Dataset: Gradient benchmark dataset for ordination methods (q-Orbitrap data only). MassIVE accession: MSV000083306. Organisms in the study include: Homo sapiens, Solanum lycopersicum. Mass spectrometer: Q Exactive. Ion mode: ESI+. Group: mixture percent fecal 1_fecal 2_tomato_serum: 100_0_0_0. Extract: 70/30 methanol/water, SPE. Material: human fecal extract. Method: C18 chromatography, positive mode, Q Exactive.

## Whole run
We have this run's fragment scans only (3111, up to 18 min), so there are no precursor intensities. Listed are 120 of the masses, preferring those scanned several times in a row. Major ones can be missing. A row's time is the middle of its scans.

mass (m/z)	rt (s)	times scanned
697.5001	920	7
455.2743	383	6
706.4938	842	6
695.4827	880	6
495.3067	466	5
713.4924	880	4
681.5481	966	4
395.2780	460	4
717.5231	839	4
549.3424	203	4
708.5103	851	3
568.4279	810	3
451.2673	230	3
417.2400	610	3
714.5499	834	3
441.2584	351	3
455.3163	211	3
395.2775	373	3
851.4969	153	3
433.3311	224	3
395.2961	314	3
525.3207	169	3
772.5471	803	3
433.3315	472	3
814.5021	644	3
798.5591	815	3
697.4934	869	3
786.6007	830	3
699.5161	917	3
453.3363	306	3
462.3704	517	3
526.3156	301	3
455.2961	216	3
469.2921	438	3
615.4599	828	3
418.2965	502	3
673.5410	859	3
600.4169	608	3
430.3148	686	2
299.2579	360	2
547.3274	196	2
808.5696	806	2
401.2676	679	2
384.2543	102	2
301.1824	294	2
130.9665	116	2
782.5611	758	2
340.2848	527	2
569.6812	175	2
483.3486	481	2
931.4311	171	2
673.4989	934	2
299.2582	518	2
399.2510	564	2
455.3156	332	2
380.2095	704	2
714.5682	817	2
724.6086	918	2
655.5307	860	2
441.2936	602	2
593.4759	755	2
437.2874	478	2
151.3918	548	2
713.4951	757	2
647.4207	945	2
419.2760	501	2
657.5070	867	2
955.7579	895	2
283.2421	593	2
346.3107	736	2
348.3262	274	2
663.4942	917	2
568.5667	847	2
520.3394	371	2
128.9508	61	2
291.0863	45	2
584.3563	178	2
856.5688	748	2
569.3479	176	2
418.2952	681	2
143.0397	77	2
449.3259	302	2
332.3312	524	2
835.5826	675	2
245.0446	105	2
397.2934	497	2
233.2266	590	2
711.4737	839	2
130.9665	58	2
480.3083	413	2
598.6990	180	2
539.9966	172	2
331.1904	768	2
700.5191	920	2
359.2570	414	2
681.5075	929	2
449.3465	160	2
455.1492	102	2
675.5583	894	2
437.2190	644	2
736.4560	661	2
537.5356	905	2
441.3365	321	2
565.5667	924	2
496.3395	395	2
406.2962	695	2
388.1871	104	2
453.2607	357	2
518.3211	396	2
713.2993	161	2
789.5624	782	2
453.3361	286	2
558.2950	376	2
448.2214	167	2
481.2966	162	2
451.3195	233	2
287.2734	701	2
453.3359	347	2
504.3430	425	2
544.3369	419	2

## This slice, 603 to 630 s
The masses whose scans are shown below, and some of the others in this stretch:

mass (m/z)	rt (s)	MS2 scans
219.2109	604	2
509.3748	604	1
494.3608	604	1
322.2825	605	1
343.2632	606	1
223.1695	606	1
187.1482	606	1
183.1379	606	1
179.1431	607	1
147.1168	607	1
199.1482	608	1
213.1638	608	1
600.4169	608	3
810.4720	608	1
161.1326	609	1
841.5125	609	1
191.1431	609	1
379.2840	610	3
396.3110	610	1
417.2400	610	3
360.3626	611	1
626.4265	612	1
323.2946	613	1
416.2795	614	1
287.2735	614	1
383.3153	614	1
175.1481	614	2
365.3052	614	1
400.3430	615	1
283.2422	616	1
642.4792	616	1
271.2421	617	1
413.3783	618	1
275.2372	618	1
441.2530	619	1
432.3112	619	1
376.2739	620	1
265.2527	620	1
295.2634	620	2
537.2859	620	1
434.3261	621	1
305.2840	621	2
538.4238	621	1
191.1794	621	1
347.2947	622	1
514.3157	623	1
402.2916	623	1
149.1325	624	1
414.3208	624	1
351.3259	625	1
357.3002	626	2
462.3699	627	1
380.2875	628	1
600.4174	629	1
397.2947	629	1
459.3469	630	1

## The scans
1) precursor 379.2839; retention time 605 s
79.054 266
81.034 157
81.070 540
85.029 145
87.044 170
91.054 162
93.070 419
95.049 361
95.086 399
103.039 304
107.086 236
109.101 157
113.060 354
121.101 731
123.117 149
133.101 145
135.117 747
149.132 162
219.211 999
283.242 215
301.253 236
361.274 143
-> The ion is C23H39O4+. Confidence 0.96.
Fragment ions:
- 79.054: C6H7+
- 81.034: C5H5O+
- 81.070: C6H9+
- 85.029: C4H5O2+
- 87.044: C4H7O2+
- 91.054: C7H7+
- 93.070: C7H9+
- 95.049: C6H7O+
- 95.086: C7H11+
- 103.039: C4H7O3+
- 107.086: C8H11+
- 109.101: C8H13+
- 113.060: C6H9O2+
- 149.132: C11H17+
- 219.211: C16H27+
- 283.242: C21H31+
- 301.253: C21H33O+
- 361.274: C23H37O3+

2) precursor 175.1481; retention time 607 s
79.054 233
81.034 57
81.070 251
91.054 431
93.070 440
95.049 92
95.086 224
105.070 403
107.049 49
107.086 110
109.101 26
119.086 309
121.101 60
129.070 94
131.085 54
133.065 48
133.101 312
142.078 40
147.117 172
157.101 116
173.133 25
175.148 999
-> The ion is C13H19+. Confidence 1.00.
Fragment ions:
- 79.054: C6H7+
- 81.070: C6H9+
- 91.054: C7H7+
- 93.070: C7H9+
- 95.086: C7H11+
- 105.070: C8H9+
- 107.086: C8H11+
- 109.101: C8H13+
- 119.086: C9H11+
- 131.085: C10H11+
- 147.117: C11H15+
- 175.148: precursor

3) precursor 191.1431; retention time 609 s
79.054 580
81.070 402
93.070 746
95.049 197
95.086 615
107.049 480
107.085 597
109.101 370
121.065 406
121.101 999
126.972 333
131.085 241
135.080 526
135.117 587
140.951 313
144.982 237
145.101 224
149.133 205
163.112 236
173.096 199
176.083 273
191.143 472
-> The ion is C13H19O+. Confidence 1.00.
Fragment ions:
- 79.054: C6H7+
- 81.070: C6H9+
- 93.070: C7H9+
- 95.049: C6H7O+
- 95.086: C7H11+
- 107.049: C7H7O+
- 107.085: C8H11+
- 109.101: C8H13+
- 121.065: C8H9O+
- 131.085: C10H11+
- 135.080: C9H11O+
- 145.101: C11H13+
- 149.133: C11H17+
- 163.112: C11H15O+
- 191.143: precursor

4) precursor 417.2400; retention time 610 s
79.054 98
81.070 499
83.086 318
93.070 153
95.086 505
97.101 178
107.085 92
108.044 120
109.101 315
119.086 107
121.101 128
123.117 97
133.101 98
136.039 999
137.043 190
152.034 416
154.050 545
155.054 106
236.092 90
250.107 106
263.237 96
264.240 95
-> Low-mass fragments fit 154.050 C7H8NO3+, 119.086 C9H11+, 109.101 C8H13+, 108.044 C6H6NO+, 107.085 C8H11+, 97.101 C7H13+, 95.086 C7H11+, 93.070 C7H9+, 83.086 C6H11+, 81.070 C6H9+, 79.054 C6H7+.

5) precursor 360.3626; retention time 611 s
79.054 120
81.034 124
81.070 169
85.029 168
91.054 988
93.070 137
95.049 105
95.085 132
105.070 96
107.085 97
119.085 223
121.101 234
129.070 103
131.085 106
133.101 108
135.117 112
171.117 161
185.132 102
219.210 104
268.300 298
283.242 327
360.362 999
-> [M]+ of C25H46N; probably Cetalkonium, CCCCCCCCCCCCCCCC[N+](C)(C)Cc1ccccc1 or a near isomer. Confidence 0.81. Class: Benzene and substituted derivatives.
Fragment ions:
- 79.054: C6H7+
- 81.070: C6H9+
- 91.054: C7H7+
- 93.070: C7H9+
- 95.085: C7H11+
- 105.070: C8H9+
- 107.085: C8H11+
- 119.085: C9H11+
- 131.085: C10H11+
- 219.210: C16H27+
- 268.300: C18H38N+
- 360.362: precursor

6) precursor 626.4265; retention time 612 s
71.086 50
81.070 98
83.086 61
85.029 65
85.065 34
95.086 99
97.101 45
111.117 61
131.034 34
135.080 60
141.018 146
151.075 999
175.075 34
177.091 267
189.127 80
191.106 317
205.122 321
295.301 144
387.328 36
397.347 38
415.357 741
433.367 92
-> C34H60NO9+; most likely C34H56O9 as [M+NH4]+. No structure assigned. Confidence 0.96. Class: Prenol lipids.
Fragment ions:
- 71.086: C5H11+
- 81.070: C6H9+
- 83.086: C6H11+
- 85.029: C4H5O2+
- 95.086: C7H11+
- 97.101: C7H13+
- 111.117: C8H15+
- 135.080: C9H11O+
- 141.018: C6H5O4+
- 151.075: C9H11O2+
- 177.091: C11H13O2+
- 189.127: C13H17O+
- 191.106: C12H15O2+
- 205.122: C13H17O2+
- 415.357: C28H47O2+
- 433.367: C28H49O3+

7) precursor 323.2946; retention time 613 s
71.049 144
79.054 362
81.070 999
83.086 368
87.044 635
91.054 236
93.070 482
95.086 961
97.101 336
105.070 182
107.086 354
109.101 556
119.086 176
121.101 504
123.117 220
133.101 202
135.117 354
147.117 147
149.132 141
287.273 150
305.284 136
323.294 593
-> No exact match. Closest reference: FA 20:2 ([M+H]+ 309.2788), shifted by +14.0157 (+CH2). That gives C21H38O2 ([M+H]+). Suggests one more CH2 (methylated form or homolog). The formula is firmer than the structure.
Fragment ions:
- 79.054: C6H7+
- 81.070: C6H9+
- 83.086: C6H11+
- 91.054: C7H7+
- 93.070: C7H9+
- 95.086: C7H11+
- 97.101: C7H13+
- 105.070: C8H9+
- 107.086: C8H11+
- 109.101: C8H13+
- 119.086: C9H11+
- 147.117: C11H15+
- 149.132: C11H17+
- 287.273: C21H35+
- 305.284: C21H37O+
- 323.294: precursor

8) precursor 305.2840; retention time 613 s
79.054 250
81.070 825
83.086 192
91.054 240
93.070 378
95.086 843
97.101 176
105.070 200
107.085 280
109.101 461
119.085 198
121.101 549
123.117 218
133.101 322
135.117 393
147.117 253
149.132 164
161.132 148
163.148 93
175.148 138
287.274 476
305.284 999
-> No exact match. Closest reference: FA 18:2 ([M+H-H2O]+ 263.2369), shifted by +42.0470 (+C3H6). Ion formula C21H37O+. Most simply C3H6 more (longer chain), position undetermined.
Fragment ions:
- 79.054: C6H7+
- 81.070: C6H9+
- 83.086: C6H11+
- 91.054: C7H7+
- 93.070: C7H9+
- 95.086: C7H11+
- 97.101: C7H13+
- 105.070: C8H9+
- 107.085: C8H11+
- 109.101: C8H13+
- 119.085: C9H11+
- 147.117: C11H15+
- 149.132: C11H17+
- 161.132: C12H17+
- 163.148: C12H19+
- 175.148: C13H19+
- 287.274: C21H35+
- 305.284: precursor

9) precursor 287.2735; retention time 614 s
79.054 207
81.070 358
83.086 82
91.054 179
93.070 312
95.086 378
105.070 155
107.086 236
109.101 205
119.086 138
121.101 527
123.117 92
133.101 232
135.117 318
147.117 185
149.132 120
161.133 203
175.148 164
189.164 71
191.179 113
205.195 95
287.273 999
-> The ion is C21H35+. Confidence 0.99.
Fragment ions:
- 79.054: C6H7+
- 81.070: C6H9+
- 83.086: C6H11+
- 91.054: C7H7+
- 93.070: C7H9+
- 95.086: C7H11+
- 105.070: C8H9+
- 107.086: C8H11+
- 109.101: C8H13+
- 119.086: C9H11+
- 147.117: C11H15+
- 149.132: C11H17+
- 161.133: C12H17+
- 175.148: C13H19+
- 189.164: C14H21+
- 191.179: C14H23+
- 205.195: C15H25+
- 287.273: precursor

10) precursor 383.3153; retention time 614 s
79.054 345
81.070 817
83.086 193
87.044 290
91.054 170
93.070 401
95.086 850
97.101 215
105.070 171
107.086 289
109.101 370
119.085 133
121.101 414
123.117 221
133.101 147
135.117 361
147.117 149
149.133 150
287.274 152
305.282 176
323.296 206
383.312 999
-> Level 3: related to the [M+H]+ ion of Avocadene 2-acetate, C=CCCCCCCCCCCCC(O)CC(CO)OC(C)=O, with +C4H6 (+54.0470 Da). Likely C23H42O4, observed as [M+H]+. The link is tentative.
Fragment ions:
- 79.054: C6H7+
- 81.070: C6H9+
- 83.086: C6H11+
- 87.044: C4H7O2+
- 91.054: C7H7+
- 93.070: C7H9+
- 95.086: C7H11+
- 97.101: C7H13+
- 105.070: C8H9+
- 107.086: C8H11+
- 109.101: C8H13+
- 147.117: C11H15+
- 149.133: C11H17+
- 287.274: C21H35+
- 383.312: precursor

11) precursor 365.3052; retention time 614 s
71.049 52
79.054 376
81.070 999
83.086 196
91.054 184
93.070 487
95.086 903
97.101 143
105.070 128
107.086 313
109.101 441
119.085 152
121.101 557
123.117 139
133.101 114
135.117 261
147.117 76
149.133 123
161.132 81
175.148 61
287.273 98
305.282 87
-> Elutes with scan 10, and the two masses fit one molecule, C23H42O4, as [M+H]+ there and [M+H-H2O]+ here. So this ion is probably C23H41O3+.
Fragment ions:
- 71.049: C4H7O+
- 79.054: C6H7+
- 81.070: C6H9+
- 83.086: C6H11+
- 91.054: C7H7+
- 93.070: C7H9+
- 95.086: C7H11+
- 97.101: C7H13+
- 105.070: C8H9+
- 107.086: C8H11+
- 109.101: C8H13+
- 119.085: C9H11+
- 147.117: C11H15+
- 149.133: C11H17+
- 161.132: C12H17+
- 175.148: C13H19+
- 287.273: C21H35+

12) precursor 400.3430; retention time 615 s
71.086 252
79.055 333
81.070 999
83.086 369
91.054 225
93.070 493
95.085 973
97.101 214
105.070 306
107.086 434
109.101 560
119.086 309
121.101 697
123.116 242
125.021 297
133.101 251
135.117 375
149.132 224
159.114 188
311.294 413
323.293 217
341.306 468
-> Elutes with scan 10, and the two masses fit one molecule, C23H42O4, as [M+H]+ there and [M+NH4]+ here. The ion is then C23H46NO4+.
Fragment ions:
- 71.086: C5H11+
- 79.055: C6H7+
- 81.070: C6H9+
- 83.086: C6H11+
- 91.054: C7H7+
- 93.070: C7H9+
- 95.085: C7H11+
- 97.101: C7H13+
- 105.070: C8H9+
- 107.086: C8H11+
- 109.101: C8H13+
- 119.086: C9H11+
- 149.132: C11H17+
- 311.294: C20H39O2+

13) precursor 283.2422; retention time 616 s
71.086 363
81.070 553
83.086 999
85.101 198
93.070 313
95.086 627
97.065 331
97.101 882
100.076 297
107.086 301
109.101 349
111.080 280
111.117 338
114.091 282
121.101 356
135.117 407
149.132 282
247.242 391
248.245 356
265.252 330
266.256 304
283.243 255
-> Ion formula probably C21H31+. Confidence 0.53.
Fragment ions:
- 71.086: C5H11+
- 81.070: C6H9+
- 83.086: C6H11+
- 85.101: C6H13+
- 93.070: C7H9+
- 95.086: C7H11+
- 97.101: C7H13+
- 107.086: C8H11+
- 109.101: C8H13+
- 111.117: C8H15+
- 149.132: C11H17+
- 283.243: precursor

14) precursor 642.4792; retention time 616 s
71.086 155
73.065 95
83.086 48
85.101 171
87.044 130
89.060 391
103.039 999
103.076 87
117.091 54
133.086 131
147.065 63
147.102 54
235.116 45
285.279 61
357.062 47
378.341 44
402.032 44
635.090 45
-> C32H68NO11+; most likely C32H64O11 as [M+NH4]+. No structure assigned. Confidence 0.97. Class: Carboxylic acids and derivatives.
Fragment ions:
- 71.086: C5H11+
- 73.065: C4H9O+
- 83.086: C6H11+
- 85.101: C6H13+
- 87.044: C4H7O2+
- 89.060: C4H9O2+
- 103.039: C4H7O3+
- 103.076: C5H11O2+
- 117.091: C6H13O2+
- 147.065: C6H11O4+
- 147.102: C7H15O3+
- 285.279: C18H37O2+

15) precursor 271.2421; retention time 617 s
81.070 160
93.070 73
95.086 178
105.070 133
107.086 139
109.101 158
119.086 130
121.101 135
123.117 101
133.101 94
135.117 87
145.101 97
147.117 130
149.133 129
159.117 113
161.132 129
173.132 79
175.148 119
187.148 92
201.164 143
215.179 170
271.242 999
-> The ion is C20H31+. Confidence 1.00.
Fragment ions:
- 81.070: C6H9+
- 93.070: C7H9+
- 95.086: C7H11+
- 105.070: C8H9+
- 107.086: C8H11+
- 109.101: C8H13+
- 119.086: C9H11+
- 145.101: C11H13+
- 147.117: C11H15+
- 149.133: C11H17+
- 159.117: C12H15+
- 161.132: C12H17+
- 173.132: C13H17+
- 175.148: C13H19+
- 187.148: C14H19+
- 201.164: C15H21+
- 215.179: C16H23+
- 271.242: precursor

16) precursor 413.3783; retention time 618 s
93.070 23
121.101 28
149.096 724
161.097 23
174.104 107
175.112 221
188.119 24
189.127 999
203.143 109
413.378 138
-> The ion is C29H49O+. Confidence 1.00. Class: Prenol lipids.
Fragment ions:
- 149.096: C10H13O+
- 174.104: C12H14O+•
- 175.112: C12H15O+
- 189.127: C13H17O+
- 203.143: C14H19O+
- 413.378: precursor

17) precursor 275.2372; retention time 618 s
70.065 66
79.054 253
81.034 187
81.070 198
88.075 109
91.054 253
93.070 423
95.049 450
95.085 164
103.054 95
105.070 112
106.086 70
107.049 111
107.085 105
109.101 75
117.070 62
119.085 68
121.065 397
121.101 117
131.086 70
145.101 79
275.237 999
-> Low-mass fragments fit 145.101 C11H13+, 131.086 C10H11+, 121.065 C8H9O+, 119.085 C9H11+, 117.070 C9H9+, 109.101 C8H13+, 107.085 C8H11+, 107.049 C7H7O+, 105.070 C8H9+, 103.054 C8H7+, 95.085 C7H11+, 95.049 C6H7O+, 93.070 C7H9+, 91.054 C7H7+, 81.070 C6H9+, 81.034 C5H5O+, 79.054 C6H7+, 70.065 C4H8N+. Commonly read as 91.054 (benzyl or tropylium), though other structures fit.

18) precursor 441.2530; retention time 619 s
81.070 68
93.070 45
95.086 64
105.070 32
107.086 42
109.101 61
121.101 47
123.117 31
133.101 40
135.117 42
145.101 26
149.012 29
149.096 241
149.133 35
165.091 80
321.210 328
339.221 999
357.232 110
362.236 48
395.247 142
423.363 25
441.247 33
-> Formula candidates: C21H37N4O4S+, score 0.71; C20H43O6P2+, score 0.29. Top candidate: [M+H]+ of C21H36N4O4S. Under C21H37N4O4S+: assigned product ions: 395.247 C20H35N4O2S+, 357.232 C17H33N4O2S+, 339.221 C17H31N4OS+, 165.091 C10H13O2+, 149.096 C10H13O+, 109.101 C8H13+, 107.086 C8H11+, 95.086 C7H11+, 93.070 C7H9+, 81.070 C6H9+. Losses from the precursor: CH2O2 to 395.247.

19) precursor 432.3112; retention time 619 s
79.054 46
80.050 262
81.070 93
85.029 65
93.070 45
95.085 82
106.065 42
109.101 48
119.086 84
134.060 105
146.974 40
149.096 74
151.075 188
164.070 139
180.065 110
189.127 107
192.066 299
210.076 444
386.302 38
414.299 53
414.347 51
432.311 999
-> The ion is C26H42NO4+. Confidence 0.92.
Fragment ions:
- 79.054: C6H7+
- 80.050: C5H6N+
- 81.070: C6H9+
- 85.029: C4H5O2+
- 93.070: C7H9+
- 95.085: C7H11+
- 106.065: C7H8N+
- 109.101: C8H13+
- 119.086: C9H11+
- 134.060: C8H8NO+
- 149.096: C10H13O+
- 151.075: C9H11O2+
- 164.070: C9H10NO2+
- 180.065: C9H10NO3+
- 189.127: C13H17O+
- 192.066: C10H10NO3+
- 210.076: C10H12NO4+
- 414.299: C26H40NO3+
- 432.311: precursor

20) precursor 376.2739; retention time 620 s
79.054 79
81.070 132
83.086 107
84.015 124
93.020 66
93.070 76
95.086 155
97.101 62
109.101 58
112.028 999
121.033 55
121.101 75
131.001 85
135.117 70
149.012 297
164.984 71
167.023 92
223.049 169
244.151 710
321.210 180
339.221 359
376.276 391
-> Low-mass fragments fit 109.101 C8H13+, 97.101 C7H13+, 95.086 C7H11+, 93.070 C7H9+, 83.086 C6H11+, 81.070 C6H9+, 79.054 C6H7+.

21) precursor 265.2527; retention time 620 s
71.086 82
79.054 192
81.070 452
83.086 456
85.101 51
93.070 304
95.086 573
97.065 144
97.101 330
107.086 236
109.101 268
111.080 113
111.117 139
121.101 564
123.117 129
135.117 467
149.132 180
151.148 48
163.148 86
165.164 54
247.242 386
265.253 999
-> The ion is C18H33O+. Confidence 1.00. Class: Fatty Acyls.
Fragment ions:
- 71.086: C5H11+
- 79.054: C6H7+
- 81.070: C6H9+
- 83.086: C6H11+
- 85.101: C6H13+
- 93.070: C7H9+
- 95.086: C7H11+
- 97.065: C6H9O+
- 97.101: C7H13+
- 107.086: C8H11+
- 109.101: C8H13+
- 111.080: C7H11O+
- 111.117: C8H15+
- 149.132: C11H17+
- 151.148: C11H19+
- 163.148: C12H19+
- 165.164: C12H21+
- 247.242: C18H31+
- 265.253: precursor

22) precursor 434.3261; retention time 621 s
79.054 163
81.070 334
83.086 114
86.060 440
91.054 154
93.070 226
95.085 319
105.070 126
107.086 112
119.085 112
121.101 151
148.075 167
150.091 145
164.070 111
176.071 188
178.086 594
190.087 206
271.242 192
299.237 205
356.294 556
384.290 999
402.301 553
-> The ion is C26H44NO4+. Confidence 0.97.
Fragment ions:
- 79.054: C6H7+
- 81.070: C6H9+
- 83.086: C6H11+
- 86.060: C4H8NO+
- 91.054: C7H7+
- 93.070: C7H9+
- 95.085: C7H11+
- 105.070: C8H9+
- 107.086: C8H11+
- 119.085: C9H11+
- 148.075: C9H10NO+
- 150.091: C9H12NO+
- 164.070: C9H10NO2+
- 176.071: C10H10NO2+
- 178.086: C10H12NO2+
- 190.087: C11H12NO2+
- 271.242: C20H31+
- 299.237: C21H31O+
- 356.294: C24H38NO+
- 384.290: C25H38NO2+
- 402.301: C25H40NO3+

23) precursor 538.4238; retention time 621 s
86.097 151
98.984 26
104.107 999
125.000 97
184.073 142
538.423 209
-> C28H61NO6P+; most likely C28H60NO6P as [M+H]+. No structure assigned. Confidence 0.88. Class: Glycerophospholipids.
Fragment ions:
- 86.097: C5H12N+
- 104.107: C5H14NO+
- 125.000: C2H6O4P+
- 184.073: C5H15NO4P+
- 538.423: precursor

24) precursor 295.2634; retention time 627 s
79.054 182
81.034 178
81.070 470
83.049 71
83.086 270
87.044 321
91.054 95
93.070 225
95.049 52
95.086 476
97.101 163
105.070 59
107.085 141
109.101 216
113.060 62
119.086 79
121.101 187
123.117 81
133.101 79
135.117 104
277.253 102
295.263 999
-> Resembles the [M+H]+ spectrum of FA 20:2 (m/z 309.2788); the precursor differs by -CH2. Likely C19H34O2, observed as [M+H]+. Reads as one CH2 fewer (demethylated form or lower homolog). Treat the relationship as a lead only.
Fragment ions:
- 79.054: C6H7+
- 81.070: C6H9+
- 83.049: C5H7O+
- 83.086: C6H11+
- 91.054: C7H7+
- 93.070: C7H9+
- 95.049: C6H7O+
- 95.086: C7H11+
- 97.101: C7H13+
- 105.070: C8H9+
- 107.085: C8H11+
- 109.101: C8H13+
- 119.086: C9H11+
- 277.253: C19H33O+
- 295.263: precursor

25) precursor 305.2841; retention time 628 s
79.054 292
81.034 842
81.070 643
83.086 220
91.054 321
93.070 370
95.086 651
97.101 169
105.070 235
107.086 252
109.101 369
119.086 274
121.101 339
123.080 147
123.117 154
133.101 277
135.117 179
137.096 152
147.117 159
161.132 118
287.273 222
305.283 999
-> The ion is C21H37O+. Confidence 1.00.
Fragment ions:
- 79.054: C6H7+
- 81.034: C5H5O+
- 81.070: C6H9+
- 83.086: C6H11+
- 91.054: C7H7+
- 93.070: C7H9+
- 95.086: C7H11+
- 97.101: C7H13+
- 105.070: C8H9+
- 107.086: C8H11+
- 109.101: C8H13+
- 119.086: C9H11+
- 123.080: C8H11O+
- 137.096: C9H13O+
- 147.117: C11H15+
- 161.132: C12H17+
- 287.273: C21H35+
- 305.283: precursor

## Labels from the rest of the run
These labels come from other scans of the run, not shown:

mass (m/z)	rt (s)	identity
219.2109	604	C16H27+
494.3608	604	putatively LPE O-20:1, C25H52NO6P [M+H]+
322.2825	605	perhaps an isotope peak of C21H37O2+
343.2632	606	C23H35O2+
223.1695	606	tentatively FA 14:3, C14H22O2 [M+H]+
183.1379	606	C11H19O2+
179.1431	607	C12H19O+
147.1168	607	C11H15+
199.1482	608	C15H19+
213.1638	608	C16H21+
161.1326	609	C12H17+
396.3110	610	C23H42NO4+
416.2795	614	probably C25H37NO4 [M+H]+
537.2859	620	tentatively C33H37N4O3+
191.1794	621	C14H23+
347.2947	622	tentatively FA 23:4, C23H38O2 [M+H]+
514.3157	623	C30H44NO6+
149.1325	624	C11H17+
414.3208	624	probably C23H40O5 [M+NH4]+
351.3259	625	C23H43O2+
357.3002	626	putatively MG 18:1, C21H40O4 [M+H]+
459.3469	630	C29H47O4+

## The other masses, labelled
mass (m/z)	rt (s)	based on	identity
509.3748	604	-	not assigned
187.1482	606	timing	probably [M+H-2H2O]+ of the molecule that gives 223.1695 (tentatively FA 14:3)
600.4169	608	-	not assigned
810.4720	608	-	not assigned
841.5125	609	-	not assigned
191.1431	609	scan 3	C13H19O+
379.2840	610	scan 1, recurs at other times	C23H39O4+ (perhaps background, or a peak's tail)
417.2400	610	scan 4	not assigned
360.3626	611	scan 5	likely Cetalkonium or an isomer, C25H46N [M]+, usually a lab contaminant
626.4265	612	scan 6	probably C34H56O9 [M+NH4]+
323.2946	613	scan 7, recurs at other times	probably C21H38O2 [M+H]+ (perhaps background, or a peak's tail)
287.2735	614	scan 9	C21H35+
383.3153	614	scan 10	probably C23H42O4 [M+H]+
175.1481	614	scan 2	C13H19+
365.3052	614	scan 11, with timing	probably [M+H-H2O]+ of the molecule that gives 383.3153 (C23H42O4)
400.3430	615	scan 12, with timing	probably [M+NH4]+ of the molecule that gives 383.3153 (C23H42O4)
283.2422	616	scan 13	tentatively C21H31+
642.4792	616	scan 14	probably C32H64O11 [M+NH4]+
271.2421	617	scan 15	C20H31+
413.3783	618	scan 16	C29H49O+
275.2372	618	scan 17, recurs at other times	not assigned (perhaps background, or a peak's tail)
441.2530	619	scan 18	not assigned
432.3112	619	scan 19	C26H42NO4+
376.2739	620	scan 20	not assigned
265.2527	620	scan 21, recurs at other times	C18H33O+ (perhaps background, or a peak's tail)
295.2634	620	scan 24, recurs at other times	probably C19H34O2 [M+H]+ (perhaps background, or a peak's tail)
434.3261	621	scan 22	C26H44NO4+
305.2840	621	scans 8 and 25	C21H37O+
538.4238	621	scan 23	probably C28H60NO6P [M+H]+
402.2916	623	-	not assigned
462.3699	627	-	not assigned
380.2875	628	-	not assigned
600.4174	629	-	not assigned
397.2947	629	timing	probably [M+H]+ of the molecule that gives 414.3208 (C23H40O5)

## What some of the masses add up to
- At 606 s, 2 masses probably come from one molecule, tentatively FA 14:3 (C14H22O2): 223.1695 [M+H]+ and 187.1482 [M+H-2H2O]+.
- At 614 s, 3 masses probably come from one molecule, C23H42O4: 383.3153 [M+H]+, 400.3430 [M+NH4]+ and 365.3052 [M+H-H2O]+.
- At 624 s, 2 masses probably come from one molecule, C23H40O5: 414.3208 [M+NH4]+ and 397.2947 [M+H]+.